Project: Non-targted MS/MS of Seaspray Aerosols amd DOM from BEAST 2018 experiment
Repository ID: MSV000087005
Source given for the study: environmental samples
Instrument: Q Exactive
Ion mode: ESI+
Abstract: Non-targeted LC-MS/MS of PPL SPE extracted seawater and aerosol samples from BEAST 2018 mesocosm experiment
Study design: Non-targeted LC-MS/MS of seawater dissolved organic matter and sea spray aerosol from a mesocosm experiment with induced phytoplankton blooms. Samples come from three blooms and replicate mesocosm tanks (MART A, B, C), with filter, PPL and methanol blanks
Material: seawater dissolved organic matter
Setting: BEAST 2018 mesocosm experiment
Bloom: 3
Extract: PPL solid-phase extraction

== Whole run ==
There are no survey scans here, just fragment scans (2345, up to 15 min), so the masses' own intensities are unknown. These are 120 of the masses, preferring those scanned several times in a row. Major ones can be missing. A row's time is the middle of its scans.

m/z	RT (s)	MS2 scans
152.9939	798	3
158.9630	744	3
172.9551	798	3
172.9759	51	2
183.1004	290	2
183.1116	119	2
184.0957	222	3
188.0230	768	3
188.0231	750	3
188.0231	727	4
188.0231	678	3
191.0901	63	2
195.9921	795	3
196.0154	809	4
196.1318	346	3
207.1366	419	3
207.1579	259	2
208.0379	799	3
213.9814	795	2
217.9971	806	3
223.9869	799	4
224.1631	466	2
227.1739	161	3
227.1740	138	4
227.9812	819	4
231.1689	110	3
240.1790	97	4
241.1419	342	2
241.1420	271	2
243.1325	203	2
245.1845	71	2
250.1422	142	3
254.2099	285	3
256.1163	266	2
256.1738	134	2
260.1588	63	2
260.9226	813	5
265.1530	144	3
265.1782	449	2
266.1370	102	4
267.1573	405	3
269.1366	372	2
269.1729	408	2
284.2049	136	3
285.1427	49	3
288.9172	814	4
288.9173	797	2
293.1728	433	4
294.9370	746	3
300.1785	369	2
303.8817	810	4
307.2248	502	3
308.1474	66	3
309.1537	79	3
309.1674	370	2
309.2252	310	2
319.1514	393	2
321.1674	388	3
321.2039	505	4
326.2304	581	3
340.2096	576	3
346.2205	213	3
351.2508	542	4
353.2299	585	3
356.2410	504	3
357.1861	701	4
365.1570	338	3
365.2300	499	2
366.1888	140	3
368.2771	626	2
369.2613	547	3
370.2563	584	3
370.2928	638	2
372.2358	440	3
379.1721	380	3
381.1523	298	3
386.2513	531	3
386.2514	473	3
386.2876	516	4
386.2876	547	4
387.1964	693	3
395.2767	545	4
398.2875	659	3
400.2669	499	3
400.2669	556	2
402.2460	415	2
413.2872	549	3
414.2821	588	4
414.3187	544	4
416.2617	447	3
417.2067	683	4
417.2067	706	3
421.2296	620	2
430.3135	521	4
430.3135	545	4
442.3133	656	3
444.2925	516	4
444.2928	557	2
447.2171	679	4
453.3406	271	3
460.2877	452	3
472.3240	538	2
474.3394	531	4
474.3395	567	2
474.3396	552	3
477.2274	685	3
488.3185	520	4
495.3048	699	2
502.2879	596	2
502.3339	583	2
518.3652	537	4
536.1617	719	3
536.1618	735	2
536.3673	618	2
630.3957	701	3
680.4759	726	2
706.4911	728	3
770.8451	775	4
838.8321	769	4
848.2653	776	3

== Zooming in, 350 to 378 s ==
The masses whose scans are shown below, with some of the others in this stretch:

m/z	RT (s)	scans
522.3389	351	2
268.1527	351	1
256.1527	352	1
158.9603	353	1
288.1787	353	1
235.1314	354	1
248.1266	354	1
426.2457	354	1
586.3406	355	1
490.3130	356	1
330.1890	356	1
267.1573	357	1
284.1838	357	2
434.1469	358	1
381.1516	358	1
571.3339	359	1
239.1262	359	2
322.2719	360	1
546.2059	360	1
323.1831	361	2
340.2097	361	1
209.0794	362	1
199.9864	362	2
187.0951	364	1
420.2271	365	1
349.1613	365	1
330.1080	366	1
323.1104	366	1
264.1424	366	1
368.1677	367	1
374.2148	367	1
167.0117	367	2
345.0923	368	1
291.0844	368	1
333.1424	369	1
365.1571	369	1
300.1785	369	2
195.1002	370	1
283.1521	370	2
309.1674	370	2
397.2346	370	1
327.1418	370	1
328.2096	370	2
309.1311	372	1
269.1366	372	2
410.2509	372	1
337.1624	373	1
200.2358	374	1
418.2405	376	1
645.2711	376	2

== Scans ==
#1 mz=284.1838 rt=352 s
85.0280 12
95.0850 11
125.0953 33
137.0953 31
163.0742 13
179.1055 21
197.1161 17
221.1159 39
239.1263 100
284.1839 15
Tentative composition C15H26NO4+. This spectrum alone may not be enough to confirm it.
Peak assignments: m/z 85.0280 C4H5O2+ | m/z 95.0850 C7H11+ | m/z 125.0953 C8H13O+ | m/z 137.0953 C9H13O+ | m/z 179.1055 C11H15O2+ | m/z 197.1161 C11H17O3+ | m/z 221.1159 C13H17O3+ | m/z 239.1263 C13H19O4+ | m/z 284.1839 precursor

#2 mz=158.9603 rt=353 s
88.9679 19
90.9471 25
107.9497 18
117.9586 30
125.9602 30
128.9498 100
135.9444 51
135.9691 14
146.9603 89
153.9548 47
Likely inorganic or metal-containing ion.

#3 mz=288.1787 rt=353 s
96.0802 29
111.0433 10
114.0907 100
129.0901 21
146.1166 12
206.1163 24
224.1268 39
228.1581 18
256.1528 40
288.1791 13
Ion C14H26NO5+, likely [M+H]+ of C14H25NO5; structure open. Class: Fatty Acyls.
Peak assignments: m/z 96.0802 C6H10N+ | m/z 111.0433 C6H7O2+ | m/z 114.0907 C6H12NO+ | m/z 129.0901 C7H13O2+ | m/z 146.1166 C7H16NO2+ | m/z 206.1163 C12H16NO2+ | m/z 224.1268 C12H18NO3+ | m/z 228.1581 C12H22NO3+ | m/z 256.1528 C13H22NO4+ | m/z 288.1791 precursor
Chance of each structure for C14H25NO5 [M+H]+: COC(=O)CCCCCNC(=O)CCCCCC(=O)O (in silico): 10% | COC(=O)CCCCCNC(=O)CCCCC(=O)OC (in silico): 5% | something else: 85%

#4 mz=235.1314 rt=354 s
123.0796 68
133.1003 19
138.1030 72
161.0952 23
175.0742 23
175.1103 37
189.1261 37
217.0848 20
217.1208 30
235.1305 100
Ion C14H19O3+, likely [M+H]+ of C14H18O3; structure open.
Peak assignments: m/z 123.0796 C8H11O+ | m/z 133.1003 C10H13+ | m/z 161.0952 C11H13O+ | m/z 175.0742 C11H11O2+ | m/z 175.1103 C12H15O+ | m/z 189.1261 C13H17O+ | m/z 217.1208 C14H17O2+ | m/z 235.1305 precursor

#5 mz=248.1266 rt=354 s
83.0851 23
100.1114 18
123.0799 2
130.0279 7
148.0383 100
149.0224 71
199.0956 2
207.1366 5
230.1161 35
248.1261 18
Likely 2-(cyclohexylcarbamoyl)benzoic acid, O=C(O)c1ccccc1C(=O)NC1CCCCC1 (C14H17NO3, [M+H]+). Class: Benzene and substituted derivatives.
Peak assignments: m/z 83.0851 C6H11+ | m/z 100.1114 C6H14N+ | m/z 148.0383 C8H6NO2+ | m/z 149.0224 C8H5O3+ | m/z 230.1161 C14H16NO2+ | m/z 248.1261 precursor
Chance of each structure for C14H17NO3 [M+H]+: 2-(cyclohexylcarbamoyl)benzoic acid, O=C(O)c1ccccc1C(=O)NC1CCCCC1: 76% | something else: 24%

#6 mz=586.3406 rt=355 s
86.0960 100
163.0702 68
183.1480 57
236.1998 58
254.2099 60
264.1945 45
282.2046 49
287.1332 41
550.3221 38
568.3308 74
Ion C27H48N5O9+, likely [M+H]+ of C27H47N5O9; structure open. Class: Peptidomimetics.
Peak assignments: m/z 86.0960 C5H12N+ | m/z 163.0702 C5H11N2O4+ | m/z 183.1480 C10H19N2O+ | m/z 236.1998 C15H26NO+ | m/z 254.2099 C15H28NO2+ | m/z 264.1945 C16H26NO2+ | m/z 282.2046 C16H28NO3+ | m/z 287.1332 C11H19N4O5+ | m/z 568.3308 C27H46N5O8+

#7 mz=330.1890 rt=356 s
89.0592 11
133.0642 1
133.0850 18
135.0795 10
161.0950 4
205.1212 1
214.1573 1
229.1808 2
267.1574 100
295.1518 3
Ion formula C16H28NO6+; adduct and structure open.
Peak assignments: m/z 89.0592 C4H9O2+ | m/z 133.0850 C6H13O3+ | m/z 135.0795 C9H11O+ | m/z 161.0950 C11H13O+ | m/z 267.1574 C15H23O4+

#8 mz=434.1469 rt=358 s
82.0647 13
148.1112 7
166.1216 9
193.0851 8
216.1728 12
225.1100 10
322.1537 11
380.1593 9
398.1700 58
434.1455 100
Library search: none. Formula: undetermined. Neutral losses: HCl to 398.1700. By mass alone: 166.1216 C10H16NO+, 148.1112 C10H14N+, 82.0647 C5H8N+.

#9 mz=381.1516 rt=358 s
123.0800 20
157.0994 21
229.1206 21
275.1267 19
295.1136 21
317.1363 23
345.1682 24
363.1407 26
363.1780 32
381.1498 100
Tentative composition C19H25O8+.
Peak assignments: m/z 123.0800 C8H11O+ | m/z 157.0994 C12H13+ | m/z 229.1206 C15H17O2+ | m/z 275.1267 C16H19O4+ | m/z 317.1363 C18H21O5+ | m/z 363.1407 C19H23O7+ | m/z 381.1498 precursor

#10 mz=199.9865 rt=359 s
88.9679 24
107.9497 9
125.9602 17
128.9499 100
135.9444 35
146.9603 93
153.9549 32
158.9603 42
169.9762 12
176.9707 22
Likely inorganic or metal-containing ion.

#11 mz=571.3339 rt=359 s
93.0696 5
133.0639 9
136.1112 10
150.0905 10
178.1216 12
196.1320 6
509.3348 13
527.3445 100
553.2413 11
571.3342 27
Ion C32H47N2O7+, likely [M+H]+ of C32H46N2O7; structure open.
Peak assignments: m/z 93.0696 C7H9+ | m/z 133.0639 C9H9O+ | m/z 136.1112 C9H14N+ | m/z 150.0905 C9H12NO+ | m/z 178.1216 C11H16NO+ | m/z 196.1320 C11H18NO2+ | m/z 509.3348 C31H45N2O4+ | m/z 527.3445 C31H47N2O5+ | m/z 571.3342 precursor

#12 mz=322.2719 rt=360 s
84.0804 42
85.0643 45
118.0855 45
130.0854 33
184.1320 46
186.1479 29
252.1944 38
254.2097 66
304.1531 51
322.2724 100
Ion formula C20H36NO2+; adduct and structure open.
Peak assignments: m/z 84.0804 C5H10N+ | m/z 85.0643 C5H9O+ | m/z 118.0855 C5H12NO2+ | m/z 130.0854 C6H12NO2+ | m/z 184.1320 C10H18NO2+ | m/z 186.1479 C10H20NO2+ | m/z 252.1944 C15H26NO2+ | m/z 254.2097 C15H28NO2+ | m/z 322.2724 precursor

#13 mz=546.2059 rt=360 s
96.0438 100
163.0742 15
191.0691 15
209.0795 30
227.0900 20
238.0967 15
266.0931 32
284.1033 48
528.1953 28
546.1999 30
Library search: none. Tentative formulas, best first: C29H33NNaO8+ 0.48; C24H37NO11P+ 0.45. Neutral losses: H2O to 528.1953. By mass alone: 96.0438 C5H6NO+.

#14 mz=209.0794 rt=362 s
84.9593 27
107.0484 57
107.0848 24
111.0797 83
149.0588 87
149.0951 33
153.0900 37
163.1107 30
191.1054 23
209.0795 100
Ion formula C11H13O4+; adduct and structure open.
Peak assignments: m/z 107.0484 C7H7O+ | m/z 107.0848 C8H11+ | m/z 111.0797 C7H11O+ | m/z 149.0588 C9H9O2+ | m/z 153.0900 C9H13O2+ | m/z 209.0795 precursor

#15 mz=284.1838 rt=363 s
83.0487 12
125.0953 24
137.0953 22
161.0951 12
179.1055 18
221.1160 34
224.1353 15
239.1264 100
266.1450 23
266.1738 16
Level 4: C15H26NO4+.
Peak assignments: m/z 83.0487 C5H7O+ | m/z 125.0953 C8H13O+ | m/z 137.0953 C9H13O+ | m/z 179.1055 C11H15O2+ | m/z 221.1160 C13H17O3+ | m/z 239.1264 C13H19O4+ | m/z 266.1738 C15H24NO3+

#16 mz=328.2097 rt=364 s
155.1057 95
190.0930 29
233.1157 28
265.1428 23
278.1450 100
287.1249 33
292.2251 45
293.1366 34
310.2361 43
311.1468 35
Tentative composition C17H30NO5+. This spectrum alone may not be enough to confirm it.

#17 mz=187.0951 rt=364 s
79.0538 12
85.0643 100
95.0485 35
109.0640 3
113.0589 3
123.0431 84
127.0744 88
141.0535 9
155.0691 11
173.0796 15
Ion formula C9H15O4+; adduct and structure open.
Peak assignments: m/z 79.0538 C6H7+ | m/z 85.0643 C5H9O+ | m/z 95.0485 C6H7O+ | m/z 123.0431 C7H7O2+ | m/z 127.0744 C7H11O2+ | m/z 141.0535 C7H9O3+ | m/z 155.0691 C8H11O3+ | m/z 173.0796 C8H13O4+

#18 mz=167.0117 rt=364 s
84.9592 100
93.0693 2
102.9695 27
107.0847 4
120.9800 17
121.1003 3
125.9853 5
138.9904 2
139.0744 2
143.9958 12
Likely inorganic or metal-containing ion.

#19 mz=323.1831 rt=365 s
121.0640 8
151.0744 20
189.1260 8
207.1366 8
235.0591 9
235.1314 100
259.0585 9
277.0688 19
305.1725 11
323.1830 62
Tentative composition C18H27O5+.
Peak assignments: m/z 121.0640 C8H9O+ | m/z 151.0744 C9H11O2+ | m/z 189.1260 C13H17O+ | m/z 207.1366 C13H19O2+ | m/z 235.1314 C14H19O3+ | m/z 305.1725 C18H25O4+ | m/z 323.1830 precursor

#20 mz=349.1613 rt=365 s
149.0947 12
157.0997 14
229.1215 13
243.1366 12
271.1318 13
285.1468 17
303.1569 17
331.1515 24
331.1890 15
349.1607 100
Tentative composition C19H25O6+. A better scan would help confirm this.
Peak assignments: m/z 149.0947 C10H13O+ | m/z 157.0997 C12H13+ | m/z 229.1215 C15H17O2+ | m/z 243.1366 C16H19O2+ | m/z 271.1318 C17H19O3+ | m/z 285.1468 C18H21O3+ | m/z 303.1569 C18H23O4+ | m/z 331.1515 C19H23O5+ | m/z 349.1607 precursor

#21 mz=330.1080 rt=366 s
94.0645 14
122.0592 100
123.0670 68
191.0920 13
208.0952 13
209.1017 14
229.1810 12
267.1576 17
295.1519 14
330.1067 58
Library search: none. Tentative formulas, best first: C14H21NO6P+ 0.29. By mass alone: 122.0592 C7H8NO+, 94.0645 C6H8N+.

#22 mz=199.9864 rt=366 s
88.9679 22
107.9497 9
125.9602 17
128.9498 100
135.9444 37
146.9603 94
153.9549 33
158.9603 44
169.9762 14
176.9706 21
Likely inorganic or metal-containing ion.

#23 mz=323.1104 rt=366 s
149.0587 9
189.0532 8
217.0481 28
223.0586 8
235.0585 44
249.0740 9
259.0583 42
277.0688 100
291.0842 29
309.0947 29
Ion formula C16H19O7+; adduct and structure open.
Peak assignments: m/z 149.0587 C9H9O2+ | m/z 189.0532 C11H9O3+ | m/z 217.0481 C12H9O4+ | m/z 223.0586 C11H11O5+ | m/z 235.0585 C12H11O5+ | m/z 249.0740 C13H13O5+ | m/z 259.0583 C14H11O5+ | m/z 277.0688 C14H13O6+ | m/z 291.0842 C15H15O6+ | m/z 309.0947 C15H17O7+

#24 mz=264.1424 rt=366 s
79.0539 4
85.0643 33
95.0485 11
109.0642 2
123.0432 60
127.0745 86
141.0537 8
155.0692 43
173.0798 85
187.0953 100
Ion formula C11H22NO6+; adduct and structure open.
Peak assignments: m/z 79.0539 C6H7+ | m/z 85.0643 C5H9O+ | m/z 95.0485 C6H7O+ | m/z 123.0432 C7H7O2+ | m/z 127.0745 C7H11O2+ | m/z 141.0537 C7H9O3+ | m/z 155.0692 C8H11O3+ | m/z 173.0798 C8H13O4+ | m/z 187.0953 C9H15O4+

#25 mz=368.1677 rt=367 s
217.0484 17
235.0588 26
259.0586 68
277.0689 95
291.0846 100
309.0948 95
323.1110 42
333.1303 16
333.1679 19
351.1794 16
Ion formula C18H26NO7+; adduct and structure open. Another ion of the same compound would help confirm this.
Peak assignments: m/z 235.0588 C12H11O5+ | m/z 291.0846 C15H15O6+ | m/z 309.0948 C15H17O7+ | m/z 323.1110 C16H19O7+ | m/z 333.1303 C18H21O6+

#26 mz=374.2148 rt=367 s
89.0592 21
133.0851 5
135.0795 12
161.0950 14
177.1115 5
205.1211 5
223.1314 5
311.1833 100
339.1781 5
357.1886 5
Ion C18H32NO7+, likely [M+NH4]+ of C18H28O7; structure open.
Peak assignments: m/z 89.0592 C4H9O2+ | m/z 133.0851 C6H13O3+ | m/z 135.0795 C9H11O+ | m/z 161.0950 C11H13O+ | m/z 177.1115 C8H17O4+ | m/z 205.1211 C13H17O2+ | m/z 223.1314 C13H19O3+ | m/z 311.1833 C17H27O5+ | m/z 339.1781 C18H27O6+ | m/z 357.1886 C18H29O7+

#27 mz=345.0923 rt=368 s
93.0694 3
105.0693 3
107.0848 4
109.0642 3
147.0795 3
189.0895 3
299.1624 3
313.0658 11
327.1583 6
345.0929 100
Tentative composition C16H18NaO7+.
Peak assignments: m/z 93.0694 C7H9+ | m/z 105.0693 C8H9+ | m/z 107.0848 C8H11+ | m/z 109.0642 C7H9O+ | m/z 147.0795 C10H11O+ | m/z 189.0895 C12H13O2+ | m/z 313.0658 C15H14NaO6+ | m/z 345.0929 precursor

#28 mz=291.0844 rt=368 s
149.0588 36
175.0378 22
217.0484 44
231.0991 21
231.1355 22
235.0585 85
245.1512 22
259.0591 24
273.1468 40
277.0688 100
Ion C15H15O6+, likely [M+H]+ of C15H14O6; structure open.
Peak assignments: m/z 149.0588 C9H9O2+ | m/z 175.0378 C10H7O3+ | m/z 217.0484 C12H9O4+ | m/z 235.0585 C12H11O5+ | m/z 259.0591 C14H11O5+ | m/z 277.0688 C14H13O6+

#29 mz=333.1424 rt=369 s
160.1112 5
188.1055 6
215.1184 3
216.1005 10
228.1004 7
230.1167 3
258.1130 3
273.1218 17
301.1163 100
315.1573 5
Ion C17H21N2O5+, likely [M+H]+ of C17H20N2O5; structure open.
Peak assignments: m/z 160.1112 C11H14N+ | m/z 188.1055 C12H14NO+ | m/z 216.1005 C13H14NO2+ | m/z 228.1004 C14H14NO2+ | m/z 273.1218 C15H17N2O3+ | m/z 301.1163 C16H17N2O4+

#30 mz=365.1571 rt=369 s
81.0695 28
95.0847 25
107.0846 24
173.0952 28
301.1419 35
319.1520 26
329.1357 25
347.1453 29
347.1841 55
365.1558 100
Ion C19H25O7+, likely [M+H]+ of C19H24O7; structure open.
Peak assignments: m/z 81.0695 C6H9+ | m/z 95.0847 C7H11+ | m/z 107.0846 C8H11+ | m/z 173.0952 C12H13O+ | m/z 301.1419 C18H21O4+ | m/z 319.1520 C18H23O5+ | m/z 329.1357 C19H21O5+ | m/z 365.1558 precursor
Chance of each structure for C19H24O7 [M+H]+: Nagilactone B, CC(C)c1oc(=O)cc2c1C(O)C1OC(=O)C3(C)CC(O)C(O)C2(C)C13: 6% | CC1C2OC(=O)C1C1(C)C(=O)C=C3C4(C)OC4C(O)C(O)C3(C)C1C2O: 4% | something else: 90%

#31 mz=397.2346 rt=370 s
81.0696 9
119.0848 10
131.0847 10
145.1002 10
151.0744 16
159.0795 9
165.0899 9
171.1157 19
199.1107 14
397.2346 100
Ion formula C25H33O4+; adduct and structure open.
Peak assignments: m/z 81.0696 C6H9+ | m/z 119.0848 C9H11+ | m/z 131.0847 C10H11+ | m/z 145.1002 C11H13+ | m/z 151.0744 C9H11O2+ | m/z 159.0795 C11H11O+ | m/z 165.0899 C10H13O2+ | m/z 171.1157 C13H15+ | m/z 199.1107 C14H15O+ | m/z 397.2346 precursor

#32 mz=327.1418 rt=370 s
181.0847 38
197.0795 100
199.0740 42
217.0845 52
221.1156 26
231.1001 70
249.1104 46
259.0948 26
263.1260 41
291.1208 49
Ion C16H23O7+, likely [M+H]+ of C16H22O7; structure open.
Peak assignments: m/z 181.0847 C10H13O3+ | m/z 197.0795 C10H13O4+ | m/z 199.0740 C13H11O2+ | m/z 217.0845 C13H13O3+ | m/z 221.1156 C13H17O3+ | m/z 231.1001 C14H15O3+ | m/z 249.1104 C14H17O4+ | m/z 259.0948 C15H15O4+ | m/z 263.1260 C15H19O4+ | m/z 291.1208 C16H19O5+
Chance of each structure for C16H22O7 [M+H]+: COC1=C(OC)C(=O)C(CCC(C)(O)CCC(=O)O)=C(C)C1=O (in silico): 13% | Boletunone A, COCC1=CCC2(C)C(O)C3C(C)COC(=O)C3OC2(O)C1=O: 4% | something else: 83%

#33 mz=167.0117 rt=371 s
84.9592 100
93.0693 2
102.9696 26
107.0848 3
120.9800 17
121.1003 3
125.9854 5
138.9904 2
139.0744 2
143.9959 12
Likely inorganic or metal-containing ion.

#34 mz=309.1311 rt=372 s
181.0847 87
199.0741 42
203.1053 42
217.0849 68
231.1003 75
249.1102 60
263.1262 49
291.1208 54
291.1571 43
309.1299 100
Elutes with scan 32, and together they fit one molecule, C16H22O7, as [M+H]+ there and [M+H-H2O]+ here. That would make the ion C16H21O6+.
Peak assignments: m/z 181.0847 C10H13O3+ | m/z 199.0741 C13H11O2+ | m/z 203.1053 C13H15O2+ | m/z 217.0849 C13H13O3+ | m/z 231.1003 C14H15O3+ | m/z 249.1102 C14H17O4+ | m/z 263.1262 C15H19O4+ | m/z 291.1208 C16H19O5+ | m/z 309.1299 precursor

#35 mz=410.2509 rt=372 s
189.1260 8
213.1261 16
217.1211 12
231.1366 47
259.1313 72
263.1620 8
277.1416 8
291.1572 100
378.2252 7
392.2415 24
Ion formula C22H36NO6+; adduct and structure open. Class: Prenol lipids.
Peak assignments: m/z 189.1260 C13H17O+ | m/z 213.1261 C15H17O+ | m/z 217.1211 C14H17O2+ | m/z 231.1366 C15H19O2+ | m/z 263.1620 C16H23O3+ | m/z 277.1416 C16H21O4+ | m/z 291.1572 C17H23O4+ | m/z 378.2252 C21H32NO5+ | m/z 392.2415 C22H34NO5+

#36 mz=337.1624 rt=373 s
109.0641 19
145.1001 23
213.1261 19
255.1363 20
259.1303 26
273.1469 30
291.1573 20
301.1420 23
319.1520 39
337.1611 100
Ion formula C18H25O6+; adduct and structure open.
Peak assignments: m/z 109.0641 C7H9O+ | m/z 145.1001 C11H13+ | m/z 213.1261 C15H17O+ | m/z 255.1363 C17H19O2+ | m/z 259.1303 C16H19O3+ | m/z 273.1469 C17H21O3+ | m/z 291.1573 C17H23O4+ | m/z 301.1420 C18H21O4+ | m/z 319.1520 C18H23O5+ | m/z 337.1611 precursor

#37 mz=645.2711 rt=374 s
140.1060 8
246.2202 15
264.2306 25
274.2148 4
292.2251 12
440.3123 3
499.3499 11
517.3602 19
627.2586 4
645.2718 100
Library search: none. Formula: undetermined. By mass alone: 140.1060 C8H14NO+.

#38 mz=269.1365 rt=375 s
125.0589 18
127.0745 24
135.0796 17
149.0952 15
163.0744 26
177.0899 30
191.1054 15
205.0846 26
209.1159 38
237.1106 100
Ion C14H21O5+, likely [M+H]+ of C14H20O5; structure open.
Peak assignments: m/z 125.0589 C7H9O2+ | m/z 127.0745 C7H11O2+ | m/z 135.0796 C9H11O+ | m/z 149.0952 C10H13O+ | m/z 163.0744 C10H11O2+ | m/z 177.0899 C11H13O2+ | m/z 191.1054 C12H15O2+ | m/z 205.0846 C12H13O3+ | m/z 209.1159 C12H17O3+ | m/z 237.1106 C13H17O4+

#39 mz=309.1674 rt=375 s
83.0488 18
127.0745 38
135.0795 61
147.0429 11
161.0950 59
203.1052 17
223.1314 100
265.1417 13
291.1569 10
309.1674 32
Tentative composition C17H25O5+.
Peak assignments: m/z 83.0488 C5H7O+ | m/z 127.0745 C7H11O2+ | m/z 135.0795 C9H11O+ | m/z 147.0429 C9H7O2+ | m/z 161.0950 C11H13O+ | m/z 203.1052 C13H15O2+ | m/z 223.1314 C13H19O3+ | m/z 265.1417 C15H21O4+ | m/z 291.1569 C17H23O4+ | m/z 309.1674 precursor

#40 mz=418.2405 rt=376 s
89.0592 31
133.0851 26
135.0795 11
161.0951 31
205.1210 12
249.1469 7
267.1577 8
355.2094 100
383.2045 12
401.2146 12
Ion C20H36NO8+, likely [M+NH4]+ of C20H32O8; structure open.
Peak assignments: m/z 89.0592 C4H9O2+ | m/z 133.0851 C6H13O3+ | m/z 135.0795 C9H11O+ | m/z 161.0951 C11H13O+ | m/z 205.1210 C13H17O2+ | m/z 267.1577 C15H23O4+ | m/z 355.2094 C19H31O6+ | m/z 383.2045 C20H31O7+ | m/z 401.2146 C20H33O8+

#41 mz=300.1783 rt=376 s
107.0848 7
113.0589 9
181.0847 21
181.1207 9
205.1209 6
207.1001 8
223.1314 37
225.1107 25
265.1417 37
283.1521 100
Ion C15H26NO5+, likely [M+NH4]+ of C15H22O5; structure open.
Peak assignments: m/z 107.0848 C8H11+ | m/z 113.0589 C6H9O2+ | m/z 181.0847 C10H13O3+ | m/z 181.1207 C11H17O2+ | m/z 205.1209 C13H17O2+ | m/z 207.1001 C12H15O3+ | m/z 223.1314 C13H19O3+ | m/z 225.1107 C12H17O4+ | m/z 265.1417 C15H21O4+ | m/z 283.1521 C15H23O5+

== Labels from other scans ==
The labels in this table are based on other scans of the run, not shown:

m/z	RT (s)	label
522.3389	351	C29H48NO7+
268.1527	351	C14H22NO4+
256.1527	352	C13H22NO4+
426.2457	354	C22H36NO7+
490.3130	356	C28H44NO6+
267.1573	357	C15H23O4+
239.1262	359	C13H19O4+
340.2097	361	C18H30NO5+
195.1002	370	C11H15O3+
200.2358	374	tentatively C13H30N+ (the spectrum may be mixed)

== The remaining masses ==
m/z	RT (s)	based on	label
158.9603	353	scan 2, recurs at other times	probably an inorganic or metal-containing ion (perhaps background, or a peak's tail)
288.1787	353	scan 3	probably C14H25NO5 [M+H]+
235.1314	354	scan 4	probably C14H18O3 [M+H]+
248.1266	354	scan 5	likely 2-(cyclohexylcarbamoyl)benzoic acid, C14H17NO3 [M+H]+
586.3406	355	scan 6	probably C27H47N5O9 [M+H]+
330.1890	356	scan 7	C16H28NO6+
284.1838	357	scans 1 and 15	tentatively C15H26NO4+
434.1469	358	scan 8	unassigned
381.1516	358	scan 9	tentatively C19H25O8+
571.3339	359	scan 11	probably C32H46N2O7 [M+H]+
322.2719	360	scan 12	C20H36NO2+
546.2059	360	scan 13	unassigned
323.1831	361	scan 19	tentatively C18H27O5+
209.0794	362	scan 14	C11H13O4+
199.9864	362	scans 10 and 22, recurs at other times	probably an inorganic or metal-containing ion (perhaps background, or a peak's tail)
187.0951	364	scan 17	C9H15O4+
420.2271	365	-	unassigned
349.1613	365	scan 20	tentatively C19H25O6+
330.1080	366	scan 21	unassigned
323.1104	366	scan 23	C16H19O7+
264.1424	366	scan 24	C11H22NO6+
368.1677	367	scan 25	probably C18H26NO7+
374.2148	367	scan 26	probably C18H28O7 [M+NH4]+
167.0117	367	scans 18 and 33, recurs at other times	probably an inorganic or metal-containing ion (perhaps background, or a peak's tail)
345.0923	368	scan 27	tentatively C16H18NaO7+
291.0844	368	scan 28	probably C15H14O6 [M+H]+
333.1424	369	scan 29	probably C17H20N2O5 [M+H]+
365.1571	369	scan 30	probably C19H24O7 [M+H]+
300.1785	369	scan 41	probably C15H22O5 [M+NH4]+
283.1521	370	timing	probably [M+H]+ of the molecule that gives 300.1785 (C15H22O5)
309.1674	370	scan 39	tentatively C17H25O5+
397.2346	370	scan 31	C25H33O4+
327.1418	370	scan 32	probably C16H22O7 [M+H]+
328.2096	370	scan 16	tentatively C17H30NO5+
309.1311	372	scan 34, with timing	probably [M+H-H2O]+ of the molecule that gives 327.1418 (C16H22O7)
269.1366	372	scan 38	probably C14H20O5 [M+H]+
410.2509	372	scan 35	C22H36NO6+
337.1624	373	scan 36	C18H25O6+
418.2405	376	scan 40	probably C20H32O8 [M+NH4]+
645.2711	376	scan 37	unassigned

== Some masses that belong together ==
- At 369 s, 2 masses probably come from one molecule, C15H22O5: 300.1785 [M+NH4]+ and 283.1521 [M+H]+.
- At 370 s, 2 masses probably come from one molecule, C16H22O7: 327.1418 [M+H]+ and 309.1311 [M+H-H2O]+.